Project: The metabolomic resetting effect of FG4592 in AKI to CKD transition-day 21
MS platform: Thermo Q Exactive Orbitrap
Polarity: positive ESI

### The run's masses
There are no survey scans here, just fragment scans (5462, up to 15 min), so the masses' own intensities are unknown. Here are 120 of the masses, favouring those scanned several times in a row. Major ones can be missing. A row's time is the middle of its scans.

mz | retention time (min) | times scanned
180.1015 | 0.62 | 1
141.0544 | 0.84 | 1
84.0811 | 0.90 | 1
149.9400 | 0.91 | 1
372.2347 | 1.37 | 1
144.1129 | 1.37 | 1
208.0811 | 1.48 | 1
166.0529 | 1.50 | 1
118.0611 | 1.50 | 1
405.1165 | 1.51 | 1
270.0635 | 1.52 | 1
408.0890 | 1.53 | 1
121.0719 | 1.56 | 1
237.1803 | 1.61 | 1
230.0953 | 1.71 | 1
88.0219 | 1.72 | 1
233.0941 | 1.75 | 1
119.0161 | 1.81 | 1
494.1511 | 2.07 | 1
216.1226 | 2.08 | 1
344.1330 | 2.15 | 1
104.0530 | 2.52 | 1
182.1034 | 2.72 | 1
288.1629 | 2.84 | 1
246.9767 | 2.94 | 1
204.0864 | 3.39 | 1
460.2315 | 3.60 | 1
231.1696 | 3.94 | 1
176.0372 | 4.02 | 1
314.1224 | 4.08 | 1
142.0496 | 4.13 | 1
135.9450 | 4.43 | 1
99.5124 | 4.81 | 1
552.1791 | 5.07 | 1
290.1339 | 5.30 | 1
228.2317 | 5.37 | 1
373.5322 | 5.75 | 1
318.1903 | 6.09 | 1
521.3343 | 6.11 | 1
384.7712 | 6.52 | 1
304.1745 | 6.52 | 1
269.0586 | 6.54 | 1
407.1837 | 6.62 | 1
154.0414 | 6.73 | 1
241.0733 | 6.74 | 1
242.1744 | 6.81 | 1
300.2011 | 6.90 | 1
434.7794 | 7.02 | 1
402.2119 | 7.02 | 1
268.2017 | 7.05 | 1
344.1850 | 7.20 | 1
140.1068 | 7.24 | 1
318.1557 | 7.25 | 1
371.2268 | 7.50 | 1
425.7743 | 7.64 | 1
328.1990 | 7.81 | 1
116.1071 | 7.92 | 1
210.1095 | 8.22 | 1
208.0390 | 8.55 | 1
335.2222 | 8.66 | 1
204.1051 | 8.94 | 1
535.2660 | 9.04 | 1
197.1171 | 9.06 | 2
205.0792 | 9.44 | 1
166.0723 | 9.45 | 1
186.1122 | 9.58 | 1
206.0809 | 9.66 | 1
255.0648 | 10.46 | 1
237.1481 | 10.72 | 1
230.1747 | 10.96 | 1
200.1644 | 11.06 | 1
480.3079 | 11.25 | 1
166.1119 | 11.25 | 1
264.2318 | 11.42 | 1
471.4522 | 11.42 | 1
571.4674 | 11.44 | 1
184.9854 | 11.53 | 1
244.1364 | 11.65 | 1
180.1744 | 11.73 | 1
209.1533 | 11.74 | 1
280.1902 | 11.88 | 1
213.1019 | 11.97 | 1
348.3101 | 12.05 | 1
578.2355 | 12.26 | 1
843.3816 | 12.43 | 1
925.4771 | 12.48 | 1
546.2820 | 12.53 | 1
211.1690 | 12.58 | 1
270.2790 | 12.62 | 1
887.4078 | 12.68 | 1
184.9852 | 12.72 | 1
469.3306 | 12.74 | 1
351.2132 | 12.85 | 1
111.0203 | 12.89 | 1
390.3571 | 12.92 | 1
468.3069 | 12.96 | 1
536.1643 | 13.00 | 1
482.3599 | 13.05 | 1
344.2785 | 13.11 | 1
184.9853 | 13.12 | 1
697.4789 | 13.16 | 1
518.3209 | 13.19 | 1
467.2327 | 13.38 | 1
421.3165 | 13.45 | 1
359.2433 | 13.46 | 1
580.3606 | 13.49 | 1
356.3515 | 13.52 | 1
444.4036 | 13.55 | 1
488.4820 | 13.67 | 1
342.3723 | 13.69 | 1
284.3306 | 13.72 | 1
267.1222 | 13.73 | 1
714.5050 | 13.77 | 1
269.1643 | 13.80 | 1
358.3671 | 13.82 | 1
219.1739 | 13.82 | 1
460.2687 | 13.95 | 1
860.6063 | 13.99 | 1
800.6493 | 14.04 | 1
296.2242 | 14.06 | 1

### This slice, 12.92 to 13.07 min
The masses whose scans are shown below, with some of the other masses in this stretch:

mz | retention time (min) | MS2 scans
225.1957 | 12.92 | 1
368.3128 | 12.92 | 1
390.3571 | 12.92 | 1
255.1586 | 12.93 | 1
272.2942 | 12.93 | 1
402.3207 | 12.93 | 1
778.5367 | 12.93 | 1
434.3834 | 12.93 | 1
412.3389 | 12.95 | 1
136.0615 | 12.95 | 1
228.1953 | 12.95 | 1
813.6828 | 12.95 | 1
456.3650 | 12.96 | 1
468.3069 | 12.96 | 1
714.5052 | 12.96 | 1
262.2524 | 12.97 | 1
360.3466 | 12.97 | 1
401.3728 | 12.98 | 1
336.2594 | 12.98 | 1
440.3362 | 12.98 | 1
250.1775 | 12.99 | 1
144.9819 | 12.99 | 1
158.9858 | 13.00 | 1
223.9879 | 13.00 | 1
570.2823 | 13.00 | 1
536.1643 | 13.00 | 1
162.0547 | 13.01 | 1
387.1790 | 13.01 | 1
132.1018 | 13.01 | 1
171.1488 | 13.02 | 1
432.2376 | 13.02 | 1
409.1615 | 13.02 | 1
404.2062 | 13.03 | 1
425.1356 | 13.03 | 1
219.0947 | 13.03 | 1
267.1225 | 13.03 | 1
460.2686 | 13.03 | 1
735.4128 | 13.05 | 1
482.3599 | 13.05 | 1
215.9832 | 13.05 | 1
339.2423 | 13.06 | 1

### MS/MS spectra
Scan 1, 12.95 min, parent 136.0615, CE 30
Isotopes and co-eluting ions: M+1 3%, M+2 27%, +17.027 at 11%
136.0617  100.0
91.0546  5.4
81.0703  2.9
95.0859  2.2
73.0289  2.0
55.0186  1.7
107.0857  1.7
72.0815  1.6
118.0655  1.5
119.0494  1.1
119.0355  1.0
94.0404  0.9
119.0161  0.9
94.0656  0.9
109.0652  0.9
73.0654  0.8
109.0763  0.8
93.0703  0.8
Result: Tentative composition C5H6N5+.

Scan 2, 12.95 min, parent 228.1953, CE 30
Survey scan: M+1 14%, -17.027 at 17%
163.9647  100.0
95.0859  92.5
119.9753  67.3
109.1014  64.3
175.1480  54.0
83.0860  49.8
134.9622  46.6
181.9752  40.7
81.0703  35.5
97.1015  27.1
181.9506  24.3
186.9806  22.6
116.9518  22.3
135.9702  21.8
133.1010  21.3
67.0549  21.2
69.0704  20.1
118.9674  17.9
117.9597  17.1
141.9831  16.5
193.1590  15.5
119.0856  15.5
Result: Composition C13H26NO2+; not identified further.
Assigned peaks:
- 193.1590 C13H21O+
- 175.1480 C13H19+
- 133.1010 C10H13+
- 119.0856 C9H11+
- 109.1014 C8H13+
- 97.1015 C7H13+
- 95.0859 C7H11+
- 83.0860 C6H11+
- 81.0703 C6H9+
- 69.0704 C5H9+
- 67.0549 C5H7+

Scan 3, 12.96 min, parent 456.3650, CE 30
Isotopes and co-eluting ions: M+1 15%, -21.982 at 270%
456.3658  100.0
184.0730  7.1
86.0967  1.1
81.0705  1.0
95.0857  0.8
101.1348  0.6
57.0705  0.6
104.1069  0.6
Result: By mass alone: 104.1069 C5H14NO+, 95.0857 C7H11+, 86.0967 C5H12N+. Formula candidates: C24H51NNaO5+, score 0.10.

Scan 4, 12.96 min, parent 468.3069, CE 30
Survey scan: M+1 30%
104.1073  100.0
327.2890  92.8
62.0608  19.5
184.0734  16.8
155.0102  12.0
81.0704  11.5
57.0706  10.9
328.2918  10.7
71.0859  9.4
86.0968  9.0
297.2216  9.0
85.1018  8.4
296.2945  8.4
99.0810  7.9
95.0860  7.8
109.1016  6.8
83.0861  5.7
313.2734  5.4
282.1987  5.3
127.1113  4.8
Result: Composition C22H47NO7P+; not identified further. Likely class: Glycerophospholipids.
Assigned peaks:
- 327.2890 C20H39O3+
- 313.2734 C19H37O3+
- 296.2945 C19H38NO+
- 184.0734 C5H15NO4P+
- 155.0102 C3H8O5P+
- 127.1113 C8H15O+
- 109.1016 C8H13+
- 104.1073 C5H14NO+
- 99.0810 C6H11O+
- 95.0860 C7H11+
- 86.0968 C5H12N+
- 85.1018 C6H13+
- 83.0861 C6H11+
- 81.0704 C6H9+
- 71.0859 C5H11+
- 62.0608 C2H8NO+
- 57.0706 C4H9+

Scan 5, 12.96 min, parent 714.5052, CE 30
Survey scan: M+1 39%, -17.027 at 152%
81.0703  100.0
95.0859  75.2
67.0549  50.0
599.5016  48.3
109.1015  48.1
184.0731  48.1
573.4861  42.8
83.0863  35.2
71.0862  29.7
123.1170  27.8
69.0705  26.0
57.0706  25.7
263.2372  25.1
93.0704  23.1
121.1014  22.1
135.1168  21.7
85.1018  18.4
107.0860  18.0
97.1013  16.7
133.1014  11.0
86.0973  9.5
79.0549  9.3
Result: Composition C39H73NO8P+; not identified further. Likely class: Glycerophospholipids.
Assigned peaks:
- 263.2372 C18H31O+
- 184.0731 C5H15NO4P+
- 135.1168 C10H15+
- 133.1014 C10H13+
- 123.1170 C9H15+
- 121.1014 C9H13+
- 109.1015 C8H13+
- 107.0860 C8H11+
- 97.1013 C7H13+
- 95.0859 C7H11+
- 93.0704 C7H9+
- 85.1018 C6H13+
- 83.0863 C6H11+
- 81.0703 C6H9+
- 79.0549 C6H7+
- 71.0862 C5H11+
- 69.0705 C5H9+
- 67.0549 C5H7+
- 57.0706 C4H9+

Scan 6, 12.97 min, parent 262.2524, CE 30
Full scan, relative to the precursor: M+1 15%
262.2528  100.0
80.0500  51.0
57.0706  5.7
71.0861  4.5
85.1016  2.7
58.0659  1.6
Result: Composition C18H32N+; not identified further. Likely class: Pyridines and derivatives.
Assigned peaks:
- 262.2528 C18H32N+ (precursor)
- 85.1016 C6H13+
- 80.0500 C5H6N+
- 71.0861 C5H11+
- 57.0706 C4H9+

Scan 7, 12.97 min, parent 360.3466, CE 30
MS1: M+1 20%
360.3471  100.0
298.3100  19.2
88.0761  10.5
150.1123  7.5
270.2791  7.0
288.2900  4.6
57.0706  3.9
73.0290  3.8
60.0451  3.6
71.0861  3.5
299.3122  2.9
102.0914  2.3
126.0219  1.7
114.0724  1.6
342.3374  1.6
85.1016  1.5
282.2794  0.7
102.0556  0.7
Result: Composition C21H46NO3+; not identified further.
Assigned peaks:
- 360.3471 C21H46NO3+ (precursor)
- 342.3374 C21H44NO2+
- 298.3100 C19H40NO+
- 288.2900 C17H38NO2+
- 270.2791 C17H36NO+
- 150.1123 C6H16NO3+
- 102.0914 C5H12NO+
- 88.0761 C4H10NO+
- 85.1016 C6H13+
- 73.0290 C3H5O2+
- 71.0861 C5H11+
- 60.0451 C2H6NO+
- 57.0706 C4H9+

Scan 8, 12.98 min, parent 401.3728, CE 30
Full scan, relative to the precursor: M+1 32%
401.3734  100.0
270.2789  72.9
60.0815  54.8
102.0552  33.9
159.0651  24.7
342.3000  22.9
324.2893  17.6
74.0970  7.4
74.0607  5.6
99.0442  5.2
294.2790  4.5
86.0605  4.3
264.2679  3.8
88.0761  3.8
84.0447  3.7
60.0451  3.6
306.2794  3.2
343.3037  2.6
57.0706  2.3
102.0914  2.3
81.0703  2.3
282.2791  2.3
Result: Tentative composition C23H49N2O3+.
Assigned peaks:
- 401.3734 C23H49N2O3+ (precursor)
- 342.3000 C20H40NO3+
- 324.2893 C20H38NO2+
- 306.2794 C20H36NO+
- 270.2789 C17H36NO+
- 102.0552 C4H8NO2+
- 99.0442 C5H7O2+
- 88.0761 C4H10NO+
- 86.0605 C4H8NO+
- 84.0447 C4H6NO+
- 74.0970 C4H12N+
- 74.0607 C3H8NO+
- 60.0815 C3H10N+
- 60.0451 C2H6NO+

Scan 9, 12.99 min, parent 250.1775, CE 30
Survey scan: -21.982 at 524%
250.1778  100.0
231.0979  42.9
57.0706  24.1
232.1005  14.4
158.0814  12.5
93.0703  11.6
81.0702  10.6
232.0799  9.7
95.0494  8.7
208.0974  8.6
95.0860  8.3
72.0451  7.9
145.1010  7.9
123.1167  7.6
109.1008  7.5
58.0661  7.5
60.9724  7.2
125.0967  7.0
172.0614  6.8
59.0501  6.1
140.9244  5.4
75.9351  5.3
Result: Composition C13H25NNaO2+; not identified further. This ion alone may not settle the call.
Assigned peaks:
- 250.1778 C13H25NNaO2+ (precursor)
- 145.1010 C11H13+
- 125.0967 C8H13O+
- 123.1167 C9H15+
- 109.1008 C8H13+
- 95.0860 C7H11+
- 95.0494 C6H7O+
- 93.0703 C7H9+
- 81.0702 C6H9+
- 72.0451 C3H6NO+
- 59.0501 C3H7O+
- 58.0661 C3H8N+
- 57.0706 C4H9+

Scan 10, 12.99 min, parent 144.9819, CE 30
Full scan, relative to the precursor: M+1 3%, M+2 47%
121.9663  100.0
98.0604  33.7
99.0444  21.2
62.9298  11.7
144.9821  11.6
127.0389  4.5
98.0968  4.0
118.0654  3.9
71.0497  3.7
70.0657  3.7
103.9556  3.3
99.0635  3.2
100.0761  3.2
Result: Not annotated.

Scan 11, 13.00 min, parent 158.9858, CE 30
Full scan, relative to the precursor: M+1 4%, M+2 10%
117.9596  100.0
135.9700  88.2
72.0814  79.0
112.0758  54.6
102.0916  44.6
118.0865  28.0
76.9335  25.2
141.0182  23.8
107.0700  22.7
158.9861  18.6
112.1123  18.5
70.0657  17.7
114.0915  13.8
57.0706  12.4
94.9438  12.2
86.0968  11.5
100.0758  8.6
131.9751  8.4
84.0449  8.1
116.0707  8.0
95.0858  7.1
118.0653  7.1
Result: Reads as inorganic or metal-containing ion. A better scan would help confirm this.

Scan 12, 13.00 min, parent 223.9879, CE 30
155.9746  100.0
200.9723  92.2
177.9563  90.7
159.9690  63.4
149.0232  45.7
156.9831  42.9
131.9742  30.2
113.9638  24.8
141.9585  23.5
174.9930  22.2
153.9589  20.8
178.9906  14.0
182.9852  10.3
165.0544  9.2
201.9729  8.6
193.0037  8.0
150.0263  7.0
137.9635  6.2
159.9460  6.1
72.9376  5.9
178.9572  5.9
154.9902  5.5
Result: Reads as inorganic or metal-containing ion.

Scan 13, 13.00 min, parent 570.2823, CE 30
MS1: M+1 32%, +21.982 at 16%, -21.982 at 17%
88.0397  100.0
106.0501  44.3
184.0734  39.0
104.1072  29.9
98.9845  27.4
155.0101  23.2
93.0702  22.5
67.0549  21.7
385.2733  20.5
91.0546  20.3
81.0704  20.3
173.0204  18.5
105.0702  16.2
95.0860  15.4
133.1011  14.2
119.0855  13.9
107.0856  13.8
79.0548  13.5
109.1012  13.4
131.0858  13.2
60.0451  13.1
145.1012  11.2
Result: A weak lead: LPS 22:6, C28H44NO9P, [M+H]+.
Assigned peaks:
- 385.2733 C25H37O3+
- 184.0734 C5H15NO4P+
- 173.0204 C3H10O6P+
- 155.0101 C3H8O5P+
- 145.1012 C11H13+
- 133.1011 C10H13+
- 131.0858 C10H11+
- 119.0855 C9H11+
- 109.1012 C8H13+
- 107.0856 C8H11+
- 106.0501 C3H8NO3+
- 105.0702 C8H9+
- 104.1072 C5H14NO+
- 98.9845 H4O4P+
- 95.0860 C7H11+
- 93.0702 C7H9+
- 91.0546 C7H7+
- 88.0397 C3H6NO2+
- 81.0704 C6H9+
- 79.0548 C6H7+
- 67.0549 C5H7+
- 60.0451 C2H6NO+

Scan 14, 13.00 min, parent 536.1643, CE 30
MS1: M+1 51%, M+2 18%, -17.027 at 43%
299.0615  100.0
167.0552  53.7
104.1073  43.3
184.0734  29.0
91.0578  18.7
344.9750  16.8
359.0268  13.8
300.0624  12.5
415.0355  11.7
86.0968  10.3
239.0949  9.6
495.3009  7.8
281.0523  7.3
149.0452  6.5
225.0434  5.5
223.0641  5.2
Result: Reads as siloxane background ion.

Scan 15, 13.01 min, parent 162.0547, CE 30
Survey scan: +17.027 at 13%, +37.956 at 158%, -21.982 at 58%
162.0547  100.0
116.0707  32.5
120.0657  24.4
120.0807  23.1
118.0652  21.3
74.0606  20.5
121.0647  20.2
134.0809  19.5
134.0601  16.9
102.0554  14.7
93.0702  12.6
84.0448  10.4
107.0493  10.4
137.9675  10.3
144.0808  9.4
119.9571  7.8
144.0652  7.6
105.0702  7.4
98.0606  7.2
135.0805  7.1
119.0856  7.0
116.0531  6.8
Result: C9H8NO2+; most likely C9H7NO2 as [M+H]+. No structure assigned.

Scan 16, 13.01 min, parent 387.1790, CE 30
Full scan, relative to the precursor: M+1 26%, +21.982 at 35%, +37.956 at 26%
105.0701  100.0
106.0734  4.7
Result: [M+H]+ of C22H26O6; best candidate, uncertain: Cc1ccc(C2OC3COC(c4ccc(C)cc4)OC3C(C(O)CO)O2)cc1.
Assigned peaks:
- 105.0701 C8H9+
Possible structures for C22H26O6 [M+H]+ (probability):
- Cc1ccc(C2OC3COC(c4ccc(C)cc4)OC3C(C(O)CO)O2)cc1: 0.51
- Cc1ccc(C2OCC(C3OC(c4ccc(C)cc4)OC3C(O)CO)O2)cc1: 0.05
- Cc1ccc(C2OCC(C(O)C(O)C3COC(c4ccc(C)cc4)O3)O2)cc1: 0.04
- not listed: 0.40

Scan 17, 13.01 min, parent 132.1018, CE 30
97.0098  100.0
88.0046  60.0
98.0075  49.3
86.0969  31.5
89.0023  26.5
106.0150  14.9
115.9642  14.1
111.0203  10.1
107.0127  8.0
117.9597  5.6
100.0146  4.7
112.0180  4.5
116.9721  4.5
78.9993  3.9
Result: Composition C6H14NO2+; not identified further. Much of the strong signal is not assigned to this ion. The spectrum may be mixed.

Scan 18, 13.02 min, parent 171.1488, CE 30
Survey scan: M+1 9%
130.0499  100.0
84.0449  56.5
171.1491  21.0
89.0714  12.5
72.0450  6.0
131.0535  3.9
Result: Tentative composition C9H19N2O+. Much of the strong signal is not assigned to this ion.

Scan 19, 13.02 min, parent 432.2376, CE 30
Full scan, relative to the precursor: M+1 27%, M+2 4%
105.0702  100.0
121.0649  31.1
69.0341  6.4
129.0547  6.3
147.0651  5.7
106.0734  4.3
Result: C24H34NO6+; most likely C24H30O6 as [M+NH4]+. No structure assigned.
Assigned peaks:
- 147.0651 C6H11O4+
- 129.0547 C6H9O3+
- 121.0649 C8H9O+
- 105.0702 C8H9+
- 69.0341 C4H5O+

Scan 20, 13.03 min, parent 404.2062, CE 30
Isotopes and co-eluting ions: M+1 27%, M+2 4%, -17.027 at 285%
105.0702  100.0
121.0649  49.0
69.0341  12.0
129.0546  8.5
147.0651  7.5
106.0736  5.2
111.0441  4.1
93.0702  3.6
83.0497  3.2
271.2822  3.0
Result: Comes out with scan 16, and the two masses fit one molecule, C22H26O6, as [M+H]+ there and [M+NH4]+ here. That would make the ion C22H30NO6+.
Assigned peaks:
- 147.0651 C6H11O4+
- 129.0546 C6H9O3+
- 121.0649 C8H9O+
- 111.0441 C6H7O2+
- 105.0702 C8H9+
- 69.0341 C4H5O+
Possible structures for C22H26O6 [M+NH4]+ (probability):
- Cc1ccc(C2OC3COC(c4ccc(C)cc4)OC3C(C(O)CO)O2)cc1: 0.47
- Cc1ccc(C2OCC(C(O)C(O)C3COC(c4ccc(C)cc4)O3)O2)cc1: 0.09
- Cc1ccccc1C1OC2COC(c3ccccc3C)OC2C(C(O)CO)O1: 0.04
- Cc1ccc(C2OCC(C3OC(c4ccc(C)cc4)OC3C(O)CO)O2)cc1: 0.03
- not listed: 0.37

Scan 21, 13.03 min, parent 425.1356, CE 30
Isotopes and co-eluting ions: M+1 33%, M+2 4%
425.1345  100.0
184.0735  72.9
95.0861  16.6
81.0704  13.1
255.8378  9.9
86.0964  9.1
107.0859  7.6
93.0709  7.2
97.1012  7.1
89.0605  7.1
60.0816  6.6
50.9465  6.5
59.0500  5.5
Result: Comes out with scan 16, and together they fit one molecule, C22H26O6, as [M+H]+ there and [M+K]+ here. Going by this scan only: By mass alone: 107.0859 C8H11+, 97.1012 C7H13+, 95.0861 C7H11+, 86.0964 C5H12N+, 81.0704 C6H9+.

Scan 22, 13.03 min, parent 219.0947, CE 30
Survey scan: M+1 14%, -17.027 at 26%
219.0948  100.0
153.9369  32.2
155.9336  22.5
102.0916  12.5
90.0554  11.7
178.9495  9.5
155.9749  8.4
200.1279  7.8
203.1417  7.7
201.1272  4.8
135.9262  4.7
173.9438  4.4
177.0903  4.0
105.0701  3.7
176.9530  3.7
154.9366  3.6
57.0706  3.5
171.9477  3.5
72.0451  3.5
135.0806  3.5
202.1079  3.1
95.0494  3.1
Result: By mass alone: 105.0701 C8H9+, 90.0554 C3H8NO2+.

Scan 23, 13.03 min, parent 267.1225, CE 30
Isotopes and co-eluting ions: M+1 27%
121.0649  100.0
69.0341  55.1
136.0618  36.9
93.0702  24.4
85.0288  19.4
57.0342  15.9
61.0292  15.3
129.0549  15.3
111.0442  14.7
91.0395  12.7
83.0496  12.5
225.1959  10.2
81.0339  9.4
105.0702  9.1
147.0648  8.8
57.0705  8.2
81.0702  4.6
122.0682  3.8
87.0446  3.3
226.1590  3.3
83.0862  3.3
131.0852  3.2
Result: Composition C14H19O5+; not identified further.
Assigned peaks:
- 147.0648 C6H11O4+
- 129.0549 C6H9O3+
- 121.0649 C8H9O+
- 111.0442 C6H7O2+
- 105.0702 C8H9+
- 93.0702 C7H9+
- 91.0395 C3H7O3+
- 85.0288 C4H5O2+
- 83.0496 C5H7O+
- 81.0702 C6H9+
- 81.0339 C5H5O+
- 69.0341 C4H5O+
- 61.0292 C2H5O2+
- 57.0705 C4H9+
- 57.0342 C3H5O+
Possible structures for C14H20O6 [M+H-H2O]+ (probability):
- Cc1ccc(C2OC(CO)C(O)C(C(O)CO)O2)cc1: 0.06
- Cc1ccc(C2OCC(O)C(C(O)C(O)CO)O2)cc1: 0.06
- not listed: 0.88

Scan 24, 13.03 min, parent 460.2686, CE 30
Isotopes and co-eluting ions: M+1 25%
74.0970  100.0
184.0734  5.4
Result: Precursor ion composition C26H38NO6+; no structure assigned.
Assigned peaks:
- 74.0970 C4H12N+

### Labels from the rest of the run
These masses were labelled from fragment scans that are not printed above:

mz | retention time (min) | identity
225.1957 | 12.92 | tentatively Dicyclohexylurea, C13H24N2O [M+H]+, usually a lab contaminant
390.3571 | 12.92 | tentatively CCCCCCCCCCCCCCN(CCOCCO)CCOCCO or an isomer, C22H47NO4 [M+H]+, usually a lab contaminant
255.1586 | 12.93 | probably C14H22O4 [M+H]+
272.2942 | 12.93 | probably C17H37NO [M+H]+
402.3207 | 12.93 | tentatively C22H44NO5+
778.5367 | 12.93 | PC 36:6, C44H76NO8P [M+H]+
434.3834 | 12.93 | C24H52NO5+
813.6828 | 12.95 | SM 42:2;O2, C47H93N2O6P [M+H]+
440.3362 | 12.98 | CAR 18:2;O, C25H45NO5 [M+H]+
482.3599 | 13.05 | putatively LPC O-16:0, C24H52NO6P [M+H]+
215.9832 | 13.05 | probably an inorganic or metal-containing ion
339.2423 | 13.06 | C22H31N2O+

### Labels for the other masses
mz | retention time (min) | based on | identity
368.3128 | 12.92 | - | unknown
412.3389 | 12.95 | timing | probably [M+Na]+ of the molecule that gives 390.3571 (tentatively CCCCCCCCCCCCCCN(CCOCCO)CCOCCO or an isomer), usually a lab contaminant
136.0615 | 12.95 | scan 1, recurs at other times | tentatively C5H6N5+ (perhaps background, or a peak's tail)
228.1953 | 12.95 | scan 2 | C13H26NO2+
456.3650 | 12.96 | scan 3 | unknown
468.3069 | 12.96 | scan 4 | C22H47NO7P+
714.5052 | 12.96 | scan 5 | C39H73NO8P+
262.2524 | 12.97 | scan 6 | C18H32N+
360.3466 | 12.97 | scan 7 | C21H46NO3+
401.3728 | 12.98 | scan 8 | tentatively C23H49N2O3+
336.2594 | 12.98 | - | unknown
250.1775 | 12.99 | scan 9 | probably C13H25NNaO2+
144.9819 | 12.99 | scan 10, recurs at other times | unknown (perhaps background, or a peak's tail)
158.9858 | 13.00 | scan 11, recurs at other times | probably an inorganic or metal-containing ion (perhaps background, or a peak's tail)
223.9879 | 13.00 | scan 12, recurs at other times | probably an inorganic or metal-containing ion (perhaps background, or a peak's tail)
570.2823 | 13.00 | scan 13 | tentatively LPS 22:6, C28H44NO9P [M+H]+
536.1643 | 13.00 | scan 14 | probably a siloxane background ion
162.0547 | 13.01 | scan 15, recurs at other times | probably C9H7NO2 [M+H]+ (perhaps background, or a peak's tail)
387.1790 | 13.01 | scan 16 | tentatively Cc1ccc(C2OC3COC(c4ccc(C)cc4)OC3C(C(O)CO)O2)cc1, C22H26O6 [M+H]+
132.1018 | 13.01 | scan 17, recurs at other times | probably C6H14NO2+ (the spectrum may be mixed) (perhaps background, or a peak's tail)
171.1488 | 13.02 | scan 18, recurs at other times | tentatively C9H19N2O+ (the spectrum may be mixed) (perhaps background, or a peak's tail)
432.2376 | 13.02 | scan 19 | probably C24H30O6 [M+NH4]+
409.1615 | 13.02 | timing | probably [M+Na]+ of the molecule that gives 387.1790 (C22H26O6)
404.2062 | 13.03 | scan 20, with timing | probably [M+NH4]+ of the molecule that gives 387.1790 (C22H26O6)
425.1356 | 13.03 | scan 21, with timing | probably [M+K]+ of the molecule that gives 387.1790 (C22H26O6)
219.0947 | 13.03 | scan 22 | unknown
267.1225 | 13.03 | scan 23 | C14H19O5+
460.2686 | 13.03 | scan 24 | C26H38NO6+
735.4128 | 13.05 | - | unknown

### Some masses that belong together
- At 12.92 min, 2 masses probably come from one molecule, tentatively CCCCCCCCCCCCCCN(CCOCCO)CCOCCO or an isomer (C22H47NO4), usually a lab contaminant: 390.3571 [M+H]+ and 412.3389 [M+Na]+.
- At 13.01 min, 4 masses probably come from one molecule, tentatively Cc1ccc(C2OC3COC(c4ccc(C)cc4)OC3C(C(O)CO)O2)cc1 (C22H26O6): 387.1790 [M+H]+, 409.1615 [M+Na]+, 404.2062 [M+NH4]+ and 425.1356 [M+K]+.